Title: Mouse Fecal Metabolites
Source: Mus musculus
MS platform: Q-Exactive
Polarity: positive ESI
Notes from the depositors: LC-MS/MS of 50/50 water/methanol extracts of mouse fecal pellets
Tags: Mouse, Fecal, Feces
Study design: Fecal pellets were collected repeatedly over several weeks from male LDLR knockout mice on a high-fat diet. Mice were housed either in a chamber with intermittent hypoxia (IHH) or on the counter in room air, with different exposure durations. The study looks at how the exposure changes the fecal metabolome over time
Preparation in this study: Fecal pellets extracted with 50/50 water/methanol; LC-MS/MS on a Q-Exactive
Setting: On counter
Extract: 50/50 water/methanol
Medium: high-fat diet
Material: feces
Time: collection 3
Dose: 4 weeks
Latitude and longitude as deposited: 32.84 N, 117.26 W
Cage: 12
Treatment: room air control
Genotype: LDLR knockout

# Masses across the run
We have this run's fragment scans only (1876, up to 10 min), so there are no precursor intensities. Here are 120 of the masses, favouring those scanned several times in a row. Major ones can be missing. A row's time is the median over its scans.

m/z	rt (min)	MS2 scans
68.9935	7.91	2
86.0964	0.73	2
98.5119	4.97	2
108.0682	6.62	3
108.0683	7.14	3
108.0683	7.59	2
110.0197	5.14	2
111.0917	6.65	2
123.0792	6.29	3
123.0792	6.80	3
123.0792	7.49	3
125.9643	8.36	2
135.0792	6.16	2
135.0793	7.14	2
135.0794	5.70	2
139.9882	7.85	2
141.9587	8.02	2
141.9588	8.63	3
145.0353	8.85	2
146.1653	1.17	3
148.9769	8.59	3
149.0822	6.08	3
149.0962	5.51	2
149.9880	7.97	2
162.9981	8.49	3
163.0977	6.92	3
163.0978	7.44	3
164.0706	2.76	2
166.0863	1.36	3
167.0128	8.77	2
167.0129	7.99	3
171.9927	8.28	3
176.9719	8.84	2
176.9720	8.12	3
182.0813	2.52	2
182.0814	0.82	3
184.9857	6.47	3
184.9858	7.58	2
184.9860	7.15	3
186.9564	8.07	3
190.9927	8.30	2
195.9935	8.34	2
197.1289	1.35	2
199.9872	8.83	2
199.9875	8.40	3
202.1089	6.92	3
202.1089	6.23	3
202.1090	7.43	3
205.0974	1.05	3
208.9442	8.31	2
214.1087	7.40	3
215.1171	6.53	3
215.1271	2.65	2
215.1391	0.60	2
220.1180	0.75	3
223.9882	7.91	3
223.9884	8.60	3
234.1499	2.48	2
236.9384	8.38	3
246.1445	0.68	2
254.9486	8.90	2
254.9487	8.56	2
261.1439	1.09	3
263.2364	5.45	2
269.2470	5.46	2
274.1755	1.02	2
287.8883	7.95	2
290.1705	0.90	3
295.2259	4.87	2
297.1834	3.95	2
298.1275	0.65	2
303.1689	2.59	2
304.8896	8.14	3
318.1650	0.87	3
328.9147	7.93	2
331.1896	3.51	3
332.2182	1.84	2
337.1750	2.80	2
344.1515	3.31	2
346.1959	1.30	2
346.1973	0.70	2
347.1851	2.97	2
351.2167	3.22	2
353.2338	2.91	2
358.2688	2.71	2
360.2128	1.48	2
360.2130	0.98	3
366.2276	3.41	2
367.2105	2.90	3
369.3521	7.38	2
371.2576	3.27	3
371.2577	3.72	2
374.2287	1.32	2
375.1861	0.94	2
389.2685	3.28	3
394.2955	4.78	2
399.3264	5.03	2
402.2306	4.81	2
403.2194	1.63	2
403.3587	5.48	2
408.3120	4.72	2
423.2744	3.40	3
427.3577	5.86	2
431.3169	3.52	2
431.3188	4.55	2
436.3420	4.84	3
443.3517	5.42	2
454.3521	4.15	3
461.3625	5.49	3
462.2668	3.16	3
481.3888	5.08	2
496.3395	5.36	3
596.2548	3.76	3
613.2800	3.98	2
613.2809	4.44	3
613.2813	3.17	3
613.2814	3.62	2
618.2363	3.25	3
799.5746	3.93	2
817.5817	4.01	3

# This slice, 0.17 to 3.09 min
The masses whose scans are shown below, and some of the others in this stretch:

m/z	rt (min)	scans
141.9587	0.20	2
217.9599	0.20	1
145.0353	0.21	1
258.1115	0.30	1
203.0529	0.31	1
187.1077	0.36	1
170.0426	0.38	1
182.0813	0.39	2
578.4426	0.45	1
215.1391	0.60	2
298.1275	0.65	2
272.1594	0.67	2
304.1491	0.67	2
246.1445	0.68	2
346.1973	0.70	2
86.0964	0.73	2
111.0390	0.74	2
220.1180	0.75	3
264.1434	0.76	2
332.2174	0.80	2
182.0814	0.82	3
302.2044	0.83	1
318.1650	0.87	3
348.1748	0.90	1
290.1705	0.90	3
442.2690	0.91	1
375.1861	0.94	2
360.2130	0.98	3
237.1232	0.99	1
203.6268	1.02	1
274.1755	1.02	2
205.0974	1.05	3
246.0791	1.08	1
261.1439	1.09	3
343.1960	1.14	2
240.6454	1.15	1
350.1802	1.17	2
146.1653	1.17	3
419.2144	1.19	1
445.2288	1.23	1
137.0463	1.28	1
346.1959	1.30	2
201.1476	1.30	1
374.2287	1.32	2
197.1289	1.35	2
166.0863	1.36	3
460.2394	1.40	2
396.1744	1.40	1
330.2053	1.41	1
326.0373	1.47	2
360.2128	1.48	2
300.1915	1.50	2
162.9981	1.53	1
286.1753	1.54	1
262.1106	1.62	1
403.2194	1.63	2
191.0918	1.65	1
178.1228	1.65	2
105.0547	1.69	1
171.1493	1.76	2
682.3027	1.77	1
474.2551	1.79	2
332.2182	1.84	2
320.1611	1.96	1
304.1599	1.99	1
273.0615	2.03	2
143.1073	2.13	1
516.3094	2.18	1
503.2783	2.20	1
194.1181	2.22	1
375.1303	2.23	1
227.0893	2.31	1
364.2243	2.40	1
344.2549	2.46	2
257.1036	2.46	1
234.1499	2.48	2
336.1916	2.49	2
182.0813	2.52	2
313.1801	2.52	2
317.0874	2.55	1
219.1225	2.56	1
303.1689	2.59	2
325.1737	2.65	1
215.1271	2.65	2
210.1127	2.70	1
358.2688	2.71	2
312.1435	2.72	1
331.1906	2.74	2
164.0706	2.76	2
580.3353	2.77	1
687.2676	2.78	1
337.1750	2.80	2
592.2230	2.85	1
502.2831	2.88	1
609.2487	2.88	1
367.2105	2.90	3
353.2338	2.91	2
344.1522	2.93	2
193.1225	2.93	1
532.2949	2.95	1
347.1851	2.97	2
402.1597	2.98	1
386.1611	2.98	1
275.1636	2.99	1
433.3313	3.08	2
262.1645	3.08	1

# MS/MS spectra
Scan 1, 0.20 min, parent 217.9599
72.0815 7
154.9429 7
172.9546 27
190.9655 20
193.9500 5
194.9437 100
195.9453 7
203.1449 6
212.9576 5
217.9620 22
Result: Likely inorganic or metal-containing ion.

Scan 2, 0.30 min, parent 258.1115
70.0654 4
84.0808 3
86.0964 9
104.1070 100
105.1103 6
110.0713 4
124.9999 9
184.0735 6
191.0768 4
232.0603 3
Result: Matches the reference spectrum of Glycero-3-phosphocholine. Formula C8H21NO6P, ion [M]+, structure C(O)C(O)COP(=O)(O)OCC[N+](C)(C)C. (Glycerophospholipids).
Annotated peaks:
  86.0964 C5H12N+
  104.1070 C5H14NO+
  124.9999 C2H6O4P+
  184.0735 C5H15NO4P+

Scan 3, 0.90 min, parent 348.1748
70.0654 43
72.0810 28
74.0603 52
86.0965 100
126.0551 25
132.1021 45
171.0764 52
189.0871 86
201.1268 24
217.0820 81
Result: [M+H]+ of C14H25N3O7; a weak lead is Thr-Asp-Ile, CCC(C)C(NC(=O)C(CC(=O)O)NC(=O)C(N)C(C)O)C(=O)O or something close to it. Likely class: Polypeptides.
Annotated peaks:
  70.0654 C4H8N+
  72.0810 C4H10N+
  74.0603 C3H8NO+
  86.0965 C5H12N+
  126.0551 C6H8NO2+
  132.1021 C6H14NO2+
  171.0764 C7H11N2O3+
  189.0871 C7H13N2O4+
  201.1268 C12H15N3+•
  217.0820 C8H13N2O5+
Candidates for C14H25N3O7 [M+H]+, with the chance of each:
  Thr-Asp-Ile, CCC(C)C(NC(=O)C(CC(=O)O)NC(=O)C(N)C(C)O)C(=O)O (0.29)
  Thr-Asp-Leu, CC(C)CC(NC(=O)C(CC(=O)O)NC(=O)C(N)C(C)O)C(=O)O (0.10)
  none of these (0.61)

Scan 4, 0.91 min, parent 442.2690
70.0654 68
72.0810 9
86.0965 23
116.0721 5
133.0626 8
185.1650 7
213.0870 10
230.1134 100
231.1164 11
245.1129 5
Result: Formula candidates: C25H36N3O4+ 0.14. Low-mass fragments fit 86.0965 C5H12N+, 72.0810 C4H10N+, 70.0654 C4H8N+. Possible markers: 86.0965 (leucine or isoleucine immonium), 70.0654 (proline immonium).

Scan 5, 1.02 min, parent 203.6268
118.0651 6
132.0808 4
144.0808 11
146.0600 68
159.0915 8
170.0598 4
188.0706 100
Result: Unknown.

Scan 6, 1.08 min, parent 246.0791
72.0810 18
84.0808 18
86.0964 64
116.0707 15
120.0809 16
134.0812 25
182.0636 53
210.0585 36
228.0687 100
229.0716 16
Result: Best ion formula, uncertain: C10H16NO4S+.
Annotated peaks:
  72.0810 C4H10N+
  84.0808 C5H10N+
  86.0964 C5H12N+
  116.0707 C5H10NO2+
  120.0809 C8H10N+
  134.0812 C5H12NO3+
  182.0636 C9H12NOS+
  210.0585 C10H12NO2S+
  228.0687 C10H14NO3S+

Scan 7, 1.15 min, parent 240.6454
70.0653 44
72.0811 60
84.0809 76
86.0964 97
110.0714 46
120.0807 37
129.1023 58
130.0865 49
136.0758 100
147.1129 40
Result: Not annotated.

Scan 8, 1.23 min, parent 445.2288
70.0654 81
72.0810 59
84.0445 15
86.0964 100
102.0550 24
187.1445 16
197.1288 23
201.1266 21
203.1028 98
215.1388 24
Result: Likely formula C19H32N4O8 ([M+H]+, ion C19H33N4O8+).
Annotated peaks:
  70.0654 C4H8N+
  72.0810 C4H10N+
  84.0445 C4H6NO+
  86.0964 C5H12N+
  102.0550 C4H8NO2+
  187.1445 C9H19N2O2+
  197.1288 C10H17N2O2+
  201.1266 C14H17O+
  203.1028 C8H15N2O4+
  215.1388 C10H19N2O3+

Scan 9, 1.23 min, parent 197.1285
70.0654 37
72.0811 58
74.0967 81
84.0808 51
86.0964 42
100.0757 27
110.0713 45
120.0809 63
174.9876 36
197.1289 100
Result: Likely formula C10H16N2O2 ([M+H]+, ion C10H17N2O2+).
Annotated peaks:
  70.0654 C4H8N+
  72.0811 C4H10N+
  74.0967 C4H12N+
  84.0808 C5H10N+
  86.0964 C5H12N+
  100.0757 C5H10NO+
  120.0809 C8H10N+
  197.1289 C10H17N2O2+ (precursor)

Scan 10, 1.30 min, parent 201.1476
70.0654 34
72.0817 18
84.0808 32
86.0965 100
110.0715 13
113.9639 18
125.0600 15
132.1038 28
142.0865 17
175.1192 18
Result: Unknown.

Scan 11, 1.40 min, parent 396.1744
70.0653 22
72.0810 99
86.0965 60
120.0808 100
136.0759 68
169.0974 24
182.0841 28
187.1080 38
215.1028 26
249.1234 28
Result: Likely formula C18H25N3O7 ([M+H]+, ion C18H26N3O7+). This scan alone may not settle the call.
Annotated peaks:
  70.0653 C4H8N+
  72.0810 C4H10N+
  86.0965 C5H12N+
  120.0808 C8H10N+
  136.0759 C8H10NO+
  169.0974 C8H13N2O2+
  182.0841 C12H10N2+•
  187.1080 C8H15N2O3+
  215.1028 C9H15N2O4+
  249.1234 C13H17N2O3+
Candidates for C18H25N3O7 [M+H]+, with the chance of each:
  Val-Asp-Tyr, CC(C)C(N)C(=O)NC(CC(=O)O)C(=O)NC(Cc1ccc(O)cc1)C(=O)O (0.39)
  none of these (0.61)

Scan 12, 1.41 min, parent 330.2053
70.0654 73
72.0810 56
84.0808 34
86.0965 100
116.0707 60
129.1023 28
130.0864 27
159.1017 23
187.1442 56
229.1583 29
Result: Likely formula C15H27N3O5 ([M+H]+, ion C15H28N3O5+). Likely class: Carboxylic acids and derivatives.
Annotated peaks:
  70.0654 C4H8N+
  72.0810 C4H10N+
  84.0808 C5H10N+
  86.0965 C5H12N+
  116.0707 C5H10NO2+
  129.1023 C6H13N2O+
  130.0864 C6H12NO2+
  159.1017 C8H15O3+
  187.1442 C9H19N2O2+
  229.1583 C14H19N3+•
Candidates for C15H27N3O5 [M+H]+, with the chance of each:
  Thr-Ile-Pro, CCC(C)C(NC(=O)C(N)C(C)O)C(=O)N1CCCC1C(=O)O (0.18)
  Thr-Pro-Ile, CCC(C)C(NC(=O)C1CCCN1C(=O)C(N)C(C)O)C(=O)O (0.04)
  none of these (0.78)

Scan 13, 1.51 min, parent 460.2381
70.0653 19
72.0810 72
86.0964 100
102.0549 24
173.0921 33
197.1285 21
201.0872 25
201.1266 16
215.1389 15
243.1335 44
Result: Likely formula C19H33N5O8 ([M+H]+, ion C19H34N5O8+).
Annotated peaks:
  70.0653 C4H8N+
  72.0810 C4H10N+
  86.0964 C5H12N+
  102.0549 C4H8NO2+
  173.0921 C7H13N2O3+
  197.1285 C10H17N2O2+
  201.0872 C8H13N2O4+
  201.1266 C14H17O+
  215.1389 C10H19N2O3+
  243.1335 C11H19N2O4+

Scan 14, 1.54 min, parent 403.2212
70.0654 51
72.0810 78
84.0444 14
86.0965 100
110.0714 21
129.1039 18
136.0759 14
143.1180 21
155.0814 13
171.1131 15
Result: Likely formula C17H30N4O7 ([M+H]+, ion C17H31N4O7+).
Annotated peaks:
  70.0654 C4H8N+
  72.0810 C4H10N+
  84.0444 C4H6NO+
  86.0965 C5H12N+
  110.0714 C5H8N3+
  136.0759 C8H10NO+
  143.1180 C7H15N2O+
  155.0814 C7H11N2O2+
  171.1131 C8H15N2O2+

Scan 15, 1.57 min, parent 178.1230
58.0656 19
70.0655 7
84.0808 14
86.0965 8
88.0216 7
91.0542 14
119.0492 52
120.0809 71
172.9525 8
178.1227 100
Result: Ion formula C11H16NO+; adduct and structure open.
Annotated peaks:
  58.0656 C3H8N+
  70.0655 C4H8N+
  84.0808 C5H10N+
  86.0965 C5H12N+
  91.0542 C7H7+
  119.0492 C8H7O+
  120.0809 C8H10N+
  178.1227 C11H16NO+ (precursor)
Candidates for C11H16NO [M]+, with the chance of each:
  trimethyl(phenacyl)azanium, C[N+](C)(C)CC(=O)c1ccccc1 (0.39)
  none of these (0.61)

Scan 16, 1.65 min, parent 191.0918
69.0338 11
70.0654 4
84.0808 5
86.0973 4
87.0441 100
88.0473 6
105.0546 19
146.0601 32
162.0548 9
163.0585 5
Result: Likely formula C8H14O5 ([M+H]+, ion C8H15O5+).
Annotated peaks:
  69.0338 C4H5O+
  87.0441 C4H7O2+
  105.0546 C4H9O3+
Candidates for C8H14O5 [M+H]+, with the chance of each:
  CC(O)CC(=O)OC(C)CC(=O)O (0.15)
  none of these (0.85)

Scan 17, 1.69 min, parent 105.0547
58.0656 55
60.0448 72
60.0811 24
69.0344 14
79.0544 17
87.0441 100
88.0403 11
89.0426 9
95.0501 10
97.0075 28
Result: Likely formula C4H8O3 ([M+H]+, ion C4H9O3+).

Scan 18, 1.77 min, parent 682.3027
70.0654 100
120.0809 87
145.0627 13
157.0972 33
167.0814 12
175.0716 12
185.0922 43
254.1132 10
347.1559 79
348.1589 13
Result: Likely formula C29H43N7O12 ([M+H]+, ion C29H44N7O12+).
Annotated peaks:
  70.0654 C4H8N+
  120.0809 C8H10N+
  145.0627 C8H7N3+•
  157.0972 C7H13N2O2+
  167.0814 C8H11N2O2+
  185.0922 C8H13N2O3+
Candidates for C29H43N7O12 [M+H]+, with the chance of each:
  CC(O)C(NC(=O)C(N)CO)C(=O)NC(Cc1ccccc1)C(=O)N1CCCC1C(=O)NC(CO)C(=O)NC(CO)C(=O)NCC(=O)O (in silico) (0.14)
  CC(O)C(N)C(=O)NC(CO)C(=O)NC(Cc1ccccc1)C(=O)N1CCCC1C(=O)NC(CO)C(=O)NC(CO)C(=O)NCC(=O)O (in silico) (0.03)
  none of these (0.83)

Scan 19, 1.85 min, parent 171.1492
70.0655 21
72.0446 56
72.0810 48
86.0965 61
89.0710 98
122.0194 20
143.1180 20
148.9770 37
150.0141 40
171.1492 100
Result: Likely formula C9H18N2O ([M+H]+, ion C9H19N2O+).
Annotated peaks:
  70.0655 C4H8N+
  72.0446 C3H6NO+
  72.0810 C4H10N+
  86.0965 C5H12N+
  89.0710 C3H9N2O+
  143.1180 C7H15N2O+
  171.1492 C9H19N2O+ (precursor)
Candidates for C9H18N2O [M+H]+, with the chance of each:
  3-Cyclohexyl-1,1-dimethylurea, CN(C)C(=O)NC1CCCCC1 (0.16)
  none of these (0.84)

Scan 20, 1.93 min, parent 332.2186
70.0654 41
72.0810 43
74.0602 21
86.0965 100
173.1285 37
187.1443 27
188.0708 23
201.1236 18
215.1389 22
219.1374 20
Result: Likely formula C15H29N3O5 ([M+H]+, ion C15H30N3O5+).
Annotated peaks:
  70.0654 C4H8N+
  72.0810 C4H10N+
  74.0602 C3H8NO+
  86.0965 C5H12N+
  173.1285 C8H17N2O2+
  187.1443 C9H19N2O2+
  201.1236 C9H17N2O3+
  215.1389 C10H19N2O3+
  219.1374 C14H19O2+

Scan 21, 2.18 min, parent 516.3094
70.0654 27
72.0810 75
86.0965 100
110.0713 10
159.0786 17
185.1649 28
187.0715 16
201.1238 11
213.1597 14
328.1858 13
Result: Low-mass fragments fit 86.0965 C5H12N+, 72.0810 C4H10N+, 70.0654 C4H8N+. Possible markers: 86.0965 (leucine or isoleucine immonium), 70.0654 (proline immonium).

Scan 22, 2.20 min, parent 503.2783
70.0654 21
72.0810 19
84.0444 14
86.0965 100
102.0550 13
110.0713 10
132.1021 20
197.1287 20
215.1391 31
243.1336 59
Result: Low-mass fragments fit 102.0550 C4H8NO2+, 86.0965 C5H12N+, 84.0444 C4H6NO+, 72.0810 C4H10N+, 70.0654 C4H8N+. Possible markers: 86.0965 (leucine or isoleucine immonium), 70.0654 (proline immonium).

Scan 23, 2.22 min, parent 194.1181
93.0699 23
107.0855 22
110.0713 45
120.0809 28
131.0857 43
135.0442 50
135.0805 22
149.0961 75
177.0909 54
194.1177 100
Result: Ion formula C11H16NO2+; adduct and structure open.
Annotated peaks:
  93.0699 C7H9+
  107.0855 C8H11+
  120.0809 C8H10N+
  131.0857 C10H11+
  135.0442 C8H7O2+
  135.0805 C9H11O+
  149.0961 C10H13O+
  177.0909 C11H13O2+
  194.1177 C11H16NO2+ (precursor)

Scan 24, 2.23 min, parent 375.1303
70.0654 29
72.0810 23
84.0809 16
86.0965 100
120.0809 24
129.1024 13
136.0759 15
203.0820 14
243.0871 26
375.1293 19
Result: Formula candidates: C15H24N2O7P+ 0.35; C17H19N4O6+ 0.21. Neutral losses: C5H8O4 to 243.0871. Low-mass fragments fit 120.0809 C8H10N+, 86.0965 C5H12N+, 84.0809 C5H10N+, 72.0810 C4H10N+, 70.0654 C4H8N+. Possible markers: 120.0809 (phenylalanine immonium), 86.0965 (leucine or isoleucine immonium), 84.0809 (lysine or pipecolate immonium).

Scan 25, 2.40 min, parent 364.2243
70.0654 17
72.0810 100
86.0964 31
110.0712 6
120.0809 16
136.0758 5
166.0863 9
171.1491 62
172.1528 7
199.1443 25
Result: [M+H]+ of C19H29N3O4; probably Val-Val-Phe, CC(C)C(N)C(=O)NC(C(=O)NC(Cc1ccccc1)C(=O)O)C(C)C or a near isomer. Likely class: Polypeptides.
Annotated peaks:
  70.0654 C4H8N+
  72.0810 C4H10N+
  86.0964 C5H12N+
  110.0712 C5H8N3+
  120.0809 C8H10N+
  136.0758 C8H10NO+
  166.0863 C9H12NO2+
  171.1491 C9H19N2O+
  199.1443 C10H19N2O2+

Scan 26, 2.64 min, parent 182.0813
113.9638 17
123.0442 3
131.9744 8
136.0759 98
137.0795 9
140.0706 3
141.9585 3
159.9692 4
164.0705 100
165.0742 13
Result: Likely formula C9H11NO3 ([M+H]+, ion C9H12NO3+).
Annotated peaks:
  136.0759 C8H10NO+
  164.0705 C9H10NO2+

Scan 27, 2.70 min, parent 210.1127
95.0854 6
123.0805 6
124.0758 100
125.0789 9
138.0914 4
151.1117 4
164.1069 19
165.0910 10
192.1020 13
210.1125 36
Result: Likely formula C11H15NO3 ([M+H]+, ion C11H16NO3+).
Annotated peaks:
  95.0854 C7H11+
  123.0805 C8H11O+
  124.0758 C7H10NO+
  138.0914 C8H12NO+
  164.1069 C10H14NO+
  165.0910 C10H13O2+
  192.1020 C11H14NO2+
  210.1125 C11H16NO3+ (precursor)

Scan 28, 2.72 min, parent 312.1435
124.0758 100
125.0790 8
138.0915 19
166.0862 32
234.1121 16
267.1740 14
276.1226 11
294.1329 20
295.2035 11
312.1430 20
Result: Likely formula C15H21NO6 ([M+H]+, ion C15H22NO6+).
Annotated peaks:
  124.0758 C7H10NO+
  138.0915 C8H12NO+
  166.0862 C9H12NO2+
  234.1121 C13H16NO3+
  276.1226 C15H18NO4+
  294.1329 C15H20NO5+
  312.1430 C15H22NO6+ (precursor)
Candidates for C15H21NO6 [M+H]+, with the chance of each:
  Domoic acid, CC(=CC=CC(C)C(=O)O)C1CNC(C(=O)O)C1CC(=O)O (0.14)
  none of these (0.86)

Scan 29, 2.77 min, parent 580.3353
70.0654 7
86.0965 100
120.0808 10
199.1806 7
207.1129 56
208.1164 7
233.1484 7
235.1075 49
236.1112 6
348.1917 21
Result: Likely formula C28H45N5O8 ([M+H]+, ion C28H46N5O8+).
Annotated peaks:
  70.0654 C4H8N+
  86.0965 C5H12N+
  120.0808 C8H10N+
  199.1806 C11H23N2O+
  207.1129 C11H15N2O2+
  235.1075 C12H15N2O3+
  348.1917 C18H26N3O4+

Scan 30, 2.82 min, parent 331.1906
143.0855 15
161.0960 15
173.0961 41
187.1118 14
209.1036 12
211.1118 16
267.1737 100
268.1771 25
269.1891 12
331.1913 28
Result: Ion formula C20H27O4+; adduct and structure open.
Annotated peaks:
  143.0855 C11H11+
  161.0960 C11H13O+
  173.0961 C12H13O+
  187.1118 C13H15O+
  211.1118 C15H15O+
  267.1737 C19H23O+
  269.1891 C19H25O+
  331.1913 C20H27O4+ (precursor)

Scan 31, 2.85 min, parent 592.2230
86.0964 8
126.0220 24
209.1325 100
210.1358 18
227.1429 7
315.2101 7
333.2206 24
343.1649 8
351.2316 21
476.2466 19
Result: Ion formula C26H42NO10S2+; adduct and structure open. Likely class: Steroids and steroid derivatives.
Annotated peaks:
  86.0964 C5H12N+
  126.0220 C2H8NO3S+
  209.1325 C16H17+
  227.1429 C16H19O+
  315.2101 C24H27+
  333.2206 C24H29O+
  351.2316 C24H31O2+

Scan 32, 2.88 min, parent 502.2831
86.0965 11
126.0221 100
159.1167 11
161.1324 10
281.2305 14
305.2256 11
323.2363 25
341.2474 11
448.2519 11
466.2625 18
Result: Likely formula C25H43NO7S ([M+H]+, ion C25H44NO7S+). Likely class: Steroids and steroid derivatives.
Annotated peaks:
  86.0965 C5H12N+
  126.0221 C2H8NO3S+
  159.1167 C12H15+
  161.1324 C12H17+
  281.2305 C18H33S+
  305.2256 C23H29+
  323.2363 C23H31O+
  341.2474 C23H33O2+
  448.2519 C25H38NO4S+
  466.2625 C25H40NO5S+
Candidates for C25H43NO7S [M+H]+, with the chance of each:
  CC(CC(=O)NCCS(=O)(=O)O)C1CCC2C3C(O)C(O)C4CC(O)CCC4(C)C3CCC12C (in silico) (0.13)
  CC(CC(=O)NCCS(=O)(=O)O)C1CCC2C3C(O)CC4CC(O)CCC4(C)C3CC(O)C12C (0.06)
  CC12CCC(O)CC1CC(O)C1C2CCC2(C)C(C(CO)CC(=O)NCCS(=O)(=O)O)CCC12 (in silico) (0.03)
  none of these (0.78)

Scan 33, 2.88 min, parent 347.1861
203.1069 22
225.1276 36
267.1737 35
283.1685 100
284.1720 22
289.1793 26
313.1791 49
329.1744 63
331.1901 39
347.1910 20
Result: Level 4: C20H27O5+.
Annotated peaks:
  203.1069 C13H15O2+
  225.1276 C16H17O+
  267.1737 C19H23O+
  283.1685 C19H23O2+
  289.1793 C18H25O3+
  329.1744 C20H25O4+

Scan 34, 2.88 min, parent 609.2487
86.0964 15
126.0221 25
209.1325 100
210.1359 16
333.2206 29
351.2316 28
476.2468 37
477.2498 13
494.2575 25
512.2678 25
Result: Likely formula C26H41NO10S2 ([M+NH4]+, ion C26H45N2O10S2+). Likely class: Steroids and steroid derivatives.
Annotated peaks:
  86.0964 C5H12N+
  126.0221 C2H8NO3S+
  494.2575 C23H44NO6S2+
  512.2678 C26H42NO7S+

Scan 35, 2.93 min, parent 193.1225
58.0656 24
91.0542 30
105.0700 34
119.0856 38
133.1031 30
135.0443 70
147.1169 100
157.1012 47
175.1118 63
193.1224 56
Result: Ion formula C12H17O2+; adduct and structure open. May be an in-source fragment.
Annotated peaks:
  91.0542 C7H7+
  105.0700 C8H9+
  119.0856 C9H11+
  135.0443 C8H7O2+
  147.1169 C11H15+
  157.1012 C12H13+
  175.1118 C12H15O+
  193.1224 C12H17O2+ (precursor)

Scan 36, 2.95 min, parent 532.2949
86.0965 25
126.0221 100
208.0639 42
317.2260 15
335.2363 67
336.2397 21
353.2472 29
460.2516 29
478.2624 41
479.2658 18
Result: Ion formula C26H46NO8S+; adduct and structure open. Likely class: Steroids and steroid derivatives.
Annotated peaks:
  86.0965 C5H12N+
  126.0221 C2H8NO3S+
  208.0639 C7H14NO4S+
  317.2260 C24H29+
  335.2363 C24H31O+
  353.2472 C24H33O2+
  460.2516 C26H38NO4S+
  478.2624 C26H40NO5S+

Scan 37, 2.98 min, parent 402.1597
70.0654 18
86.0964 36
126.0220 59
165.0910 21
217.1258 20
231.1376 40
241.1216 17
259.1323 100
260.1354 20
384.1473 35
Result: Likely formula C18H27NO7S ([M+H]+, ion C18H28NO7S+).
Annotated peaks:
  70.0654 C4H8N+
  86.0964 C5H12N+
  126.0220 C2H8NO3S+
  165.0910 C10H13O2+
  217.1258 C11H21O2S+
  231.1376 C15H19O2+
  241.1216 C16H17O2+
  259.1323 C16H19O3+
  384.1473 C18H26NO6S+
Candidates for C18H27NO7S [M+H]+, with the chance of each:
  CC1=C(C)C(=O)C(CCC(C)(O)CCC(=O)NCCS(=O)(=O)O)=C(C)C1=O (in silico) (0.11)
  none of these (0.89)

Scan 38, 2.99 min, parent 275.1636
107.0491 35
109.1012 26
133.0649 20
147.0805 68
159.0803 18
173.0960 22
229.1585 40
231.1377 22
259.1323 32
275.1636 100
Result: Ion formula C17H23O3+; adduct and structure open.
Annotated peaks:
  107.0491 C7H7O+
  109.1012 C8H13+
  133.0649 C9H9O+
  147.0805 C10H11O+
  159.0803 C11H11O+
  173.0960 C12H13O+
  229.1585 C16H21O+
  231.1377 C15H19O2+
  259.1323 C16H19O3+
  275.1636 C17H23O3+ (precursor)

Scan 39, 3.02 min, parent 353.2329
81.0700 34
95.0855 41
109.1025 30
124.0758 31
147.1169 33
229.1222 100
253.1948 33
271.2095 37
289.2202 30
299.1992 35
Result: Low-mass fragments fit 147.1169 C11H15+, 95.0855 C7H11+, 81.0700 C6H9+.

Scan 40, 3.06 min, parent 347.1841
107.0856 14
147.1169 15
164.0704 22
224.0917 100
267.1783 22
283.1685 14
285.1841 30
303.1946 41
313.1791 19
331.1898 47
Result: Ion formula C20H27O5+; adduct and structure open.

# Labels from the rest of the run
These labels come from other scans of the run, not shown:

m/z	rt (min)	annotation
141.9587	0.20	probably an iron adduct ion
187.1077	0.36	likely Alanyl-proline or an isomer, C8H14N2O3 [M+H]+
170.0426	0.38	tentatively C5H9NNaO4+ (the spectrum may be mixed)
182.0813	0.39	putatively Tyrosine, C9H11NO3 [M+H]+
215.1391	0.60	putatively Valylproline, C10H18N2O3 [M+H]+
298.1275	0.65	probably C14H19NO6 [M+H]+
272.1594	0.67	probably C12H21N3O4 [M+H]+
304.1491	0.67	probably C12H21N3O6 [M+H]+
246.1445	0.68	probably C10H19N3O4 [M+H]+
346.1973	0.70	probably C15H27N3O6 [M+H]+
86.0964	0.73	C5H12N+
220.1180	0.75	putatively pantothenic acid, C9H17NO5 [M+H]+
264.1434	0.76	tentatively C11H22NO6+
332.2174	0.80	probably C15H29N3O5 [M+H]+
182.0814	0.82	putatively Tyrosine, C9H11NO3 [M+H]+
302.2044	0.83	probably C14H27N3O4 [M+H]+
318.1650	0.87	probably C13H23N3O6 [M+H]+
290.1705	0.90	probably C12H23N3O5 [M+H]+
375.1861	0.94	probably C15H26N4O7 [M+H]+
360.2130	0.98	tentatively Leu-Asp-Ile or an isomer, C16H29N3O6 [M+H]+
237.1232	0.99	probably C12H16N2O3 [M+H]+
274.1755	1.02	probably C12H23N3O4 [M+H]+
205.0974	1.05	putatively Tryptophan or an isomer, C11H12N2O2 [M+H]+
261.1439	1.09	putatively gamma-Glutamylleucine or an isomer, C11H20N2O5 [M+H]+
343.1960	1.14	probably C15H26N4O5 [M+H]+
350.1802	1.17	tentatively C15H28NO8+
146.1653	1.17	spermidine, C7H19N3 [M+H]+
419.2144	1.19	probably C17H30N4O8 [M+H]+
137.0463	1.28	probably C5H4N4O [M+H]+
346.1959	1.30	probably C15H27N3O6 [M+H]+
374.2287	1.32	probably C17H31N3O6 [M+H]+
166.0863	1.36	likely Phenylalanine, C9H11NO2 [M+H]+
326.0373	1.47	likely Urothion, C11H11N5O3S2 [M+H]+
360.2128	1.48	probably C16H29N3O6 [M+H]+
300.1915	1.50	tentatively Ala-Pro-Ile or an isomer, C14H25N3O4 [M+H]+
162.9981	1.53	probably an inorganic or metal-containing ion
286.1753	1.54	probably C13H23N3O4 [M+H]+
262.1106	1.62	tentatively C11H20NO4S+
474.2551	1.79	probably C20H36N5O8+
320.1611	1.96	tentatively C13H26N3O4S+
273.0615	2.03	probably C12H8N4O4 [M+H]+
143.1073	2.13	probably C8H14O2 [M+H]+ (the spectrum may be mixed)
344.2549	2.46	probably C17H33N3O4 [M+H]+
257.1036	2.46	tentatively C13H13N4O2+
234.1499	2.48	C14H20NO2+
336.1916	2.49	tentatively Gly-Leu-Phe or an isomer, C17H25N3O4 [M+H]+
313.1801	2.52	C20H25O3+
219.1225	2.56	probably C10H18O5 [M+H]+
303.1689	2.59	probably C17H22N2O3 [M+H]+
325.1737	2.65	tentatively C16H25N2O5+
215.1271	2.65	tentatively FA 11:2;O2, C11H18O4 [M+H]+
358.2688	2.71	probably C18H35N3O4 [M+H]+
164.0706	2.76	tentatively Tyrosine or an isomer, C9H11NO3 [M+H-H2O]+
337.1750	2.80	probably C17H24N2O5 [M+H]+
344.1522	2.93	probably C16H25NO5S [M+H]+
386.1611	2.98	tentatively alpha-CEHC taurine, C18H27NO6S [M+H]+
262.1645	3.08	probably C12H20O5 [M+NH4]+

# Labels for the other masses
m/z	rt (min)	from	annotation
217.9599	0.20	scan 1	probably an inorganic or metal-containing ion
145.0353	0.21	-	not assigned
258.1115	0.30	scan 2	putatively Glycero-3-phosphocholine, C8H21NO6P [M]+
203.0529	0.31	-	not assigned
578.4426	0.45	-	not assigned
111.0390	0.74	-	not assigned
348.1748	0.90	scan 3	tentatively Thr-Asp-Ile or an isomer, C14H25N3O7 [M+H]+
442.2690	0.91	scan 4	not assigned
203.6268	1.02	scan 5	not assigned
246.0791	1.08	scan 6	tentatively C10H16NO4S+
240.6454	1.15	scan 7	not assigned
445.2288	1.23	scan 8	probably C19H32N4O8 [M+H]+
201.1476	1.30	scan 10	not assigned
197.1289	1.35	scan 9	probably C10H16N2O2 [M+H]+
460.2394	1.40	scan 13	probably C19H33N5O8 [M+H]+
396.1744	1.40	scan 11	probably C18H25N3O7 [M+H]+
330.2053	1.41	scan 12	probably C15H27N3O5 [M+H]+
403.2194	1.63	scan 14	probably C17H30N4O7 [M+H]+
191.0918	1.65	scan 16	probably C8H14O5 [M+H]+
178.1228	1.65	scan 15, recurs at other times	C11H16NO+ (perhaps background, or a peak's tail)
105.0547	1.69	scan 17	probably C4H8O3 [M+H]+
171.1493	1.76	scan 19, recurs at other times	probably C9H18N2O [M+H]+ (perhaps background, or a peak's tail)
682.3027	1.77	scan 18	probably C29H43N7O12 [M+H]+
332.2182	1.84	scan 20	probably C15H29N3O5 [M+H]+
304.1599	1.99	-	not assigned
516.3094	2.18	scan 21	not assigned
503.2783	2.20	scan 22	not assigned
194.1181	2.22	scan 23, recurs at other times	C11H16NO2+ (perhaps background, or a peak's tail)
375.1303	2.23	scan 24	not assigned
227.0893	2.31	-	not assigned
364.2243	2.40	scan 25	likely Val-Val-Phe or an isomer, C19H29N3O4 [M+H]+
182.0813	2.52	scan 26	probably C9H11NO3 [M+H]+
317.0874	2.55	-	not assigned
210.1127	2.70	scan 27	probably C11H15NO3 [M+H]+
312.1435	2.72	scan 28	probably C15H21NO6 [M+H]+
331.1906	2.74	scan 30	C20H27O4+
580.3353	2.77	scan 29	probably C28H45N5O8 [M+H]+
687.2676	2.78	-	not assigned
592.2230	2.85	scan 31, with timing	probably [M+H]+ of the molecule that gives 609.2487 (C26H41NO10S2)
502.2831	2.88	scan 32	probably C25H43NO7S [M+H]+
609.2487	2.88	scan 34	probably C26H41NO10S2 [M+NH4]+
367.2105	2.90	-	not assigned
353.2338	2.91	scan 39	not assigned
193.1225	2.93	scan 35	C12H17O2+
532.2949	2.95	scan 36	C26H46NO8S+
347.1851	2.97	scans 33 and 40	C20H27O5+
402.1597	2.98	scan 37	probably C18H27NO7S [M+H]+
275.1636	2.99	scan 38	C17H23O3+
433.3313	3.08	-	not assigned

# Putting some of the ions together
- At 2.88 min, 2 masses probably come from one molecule, C26H41NO10S2: 609.2487 [M+NH4]+ and 592.2230 [M+H]+.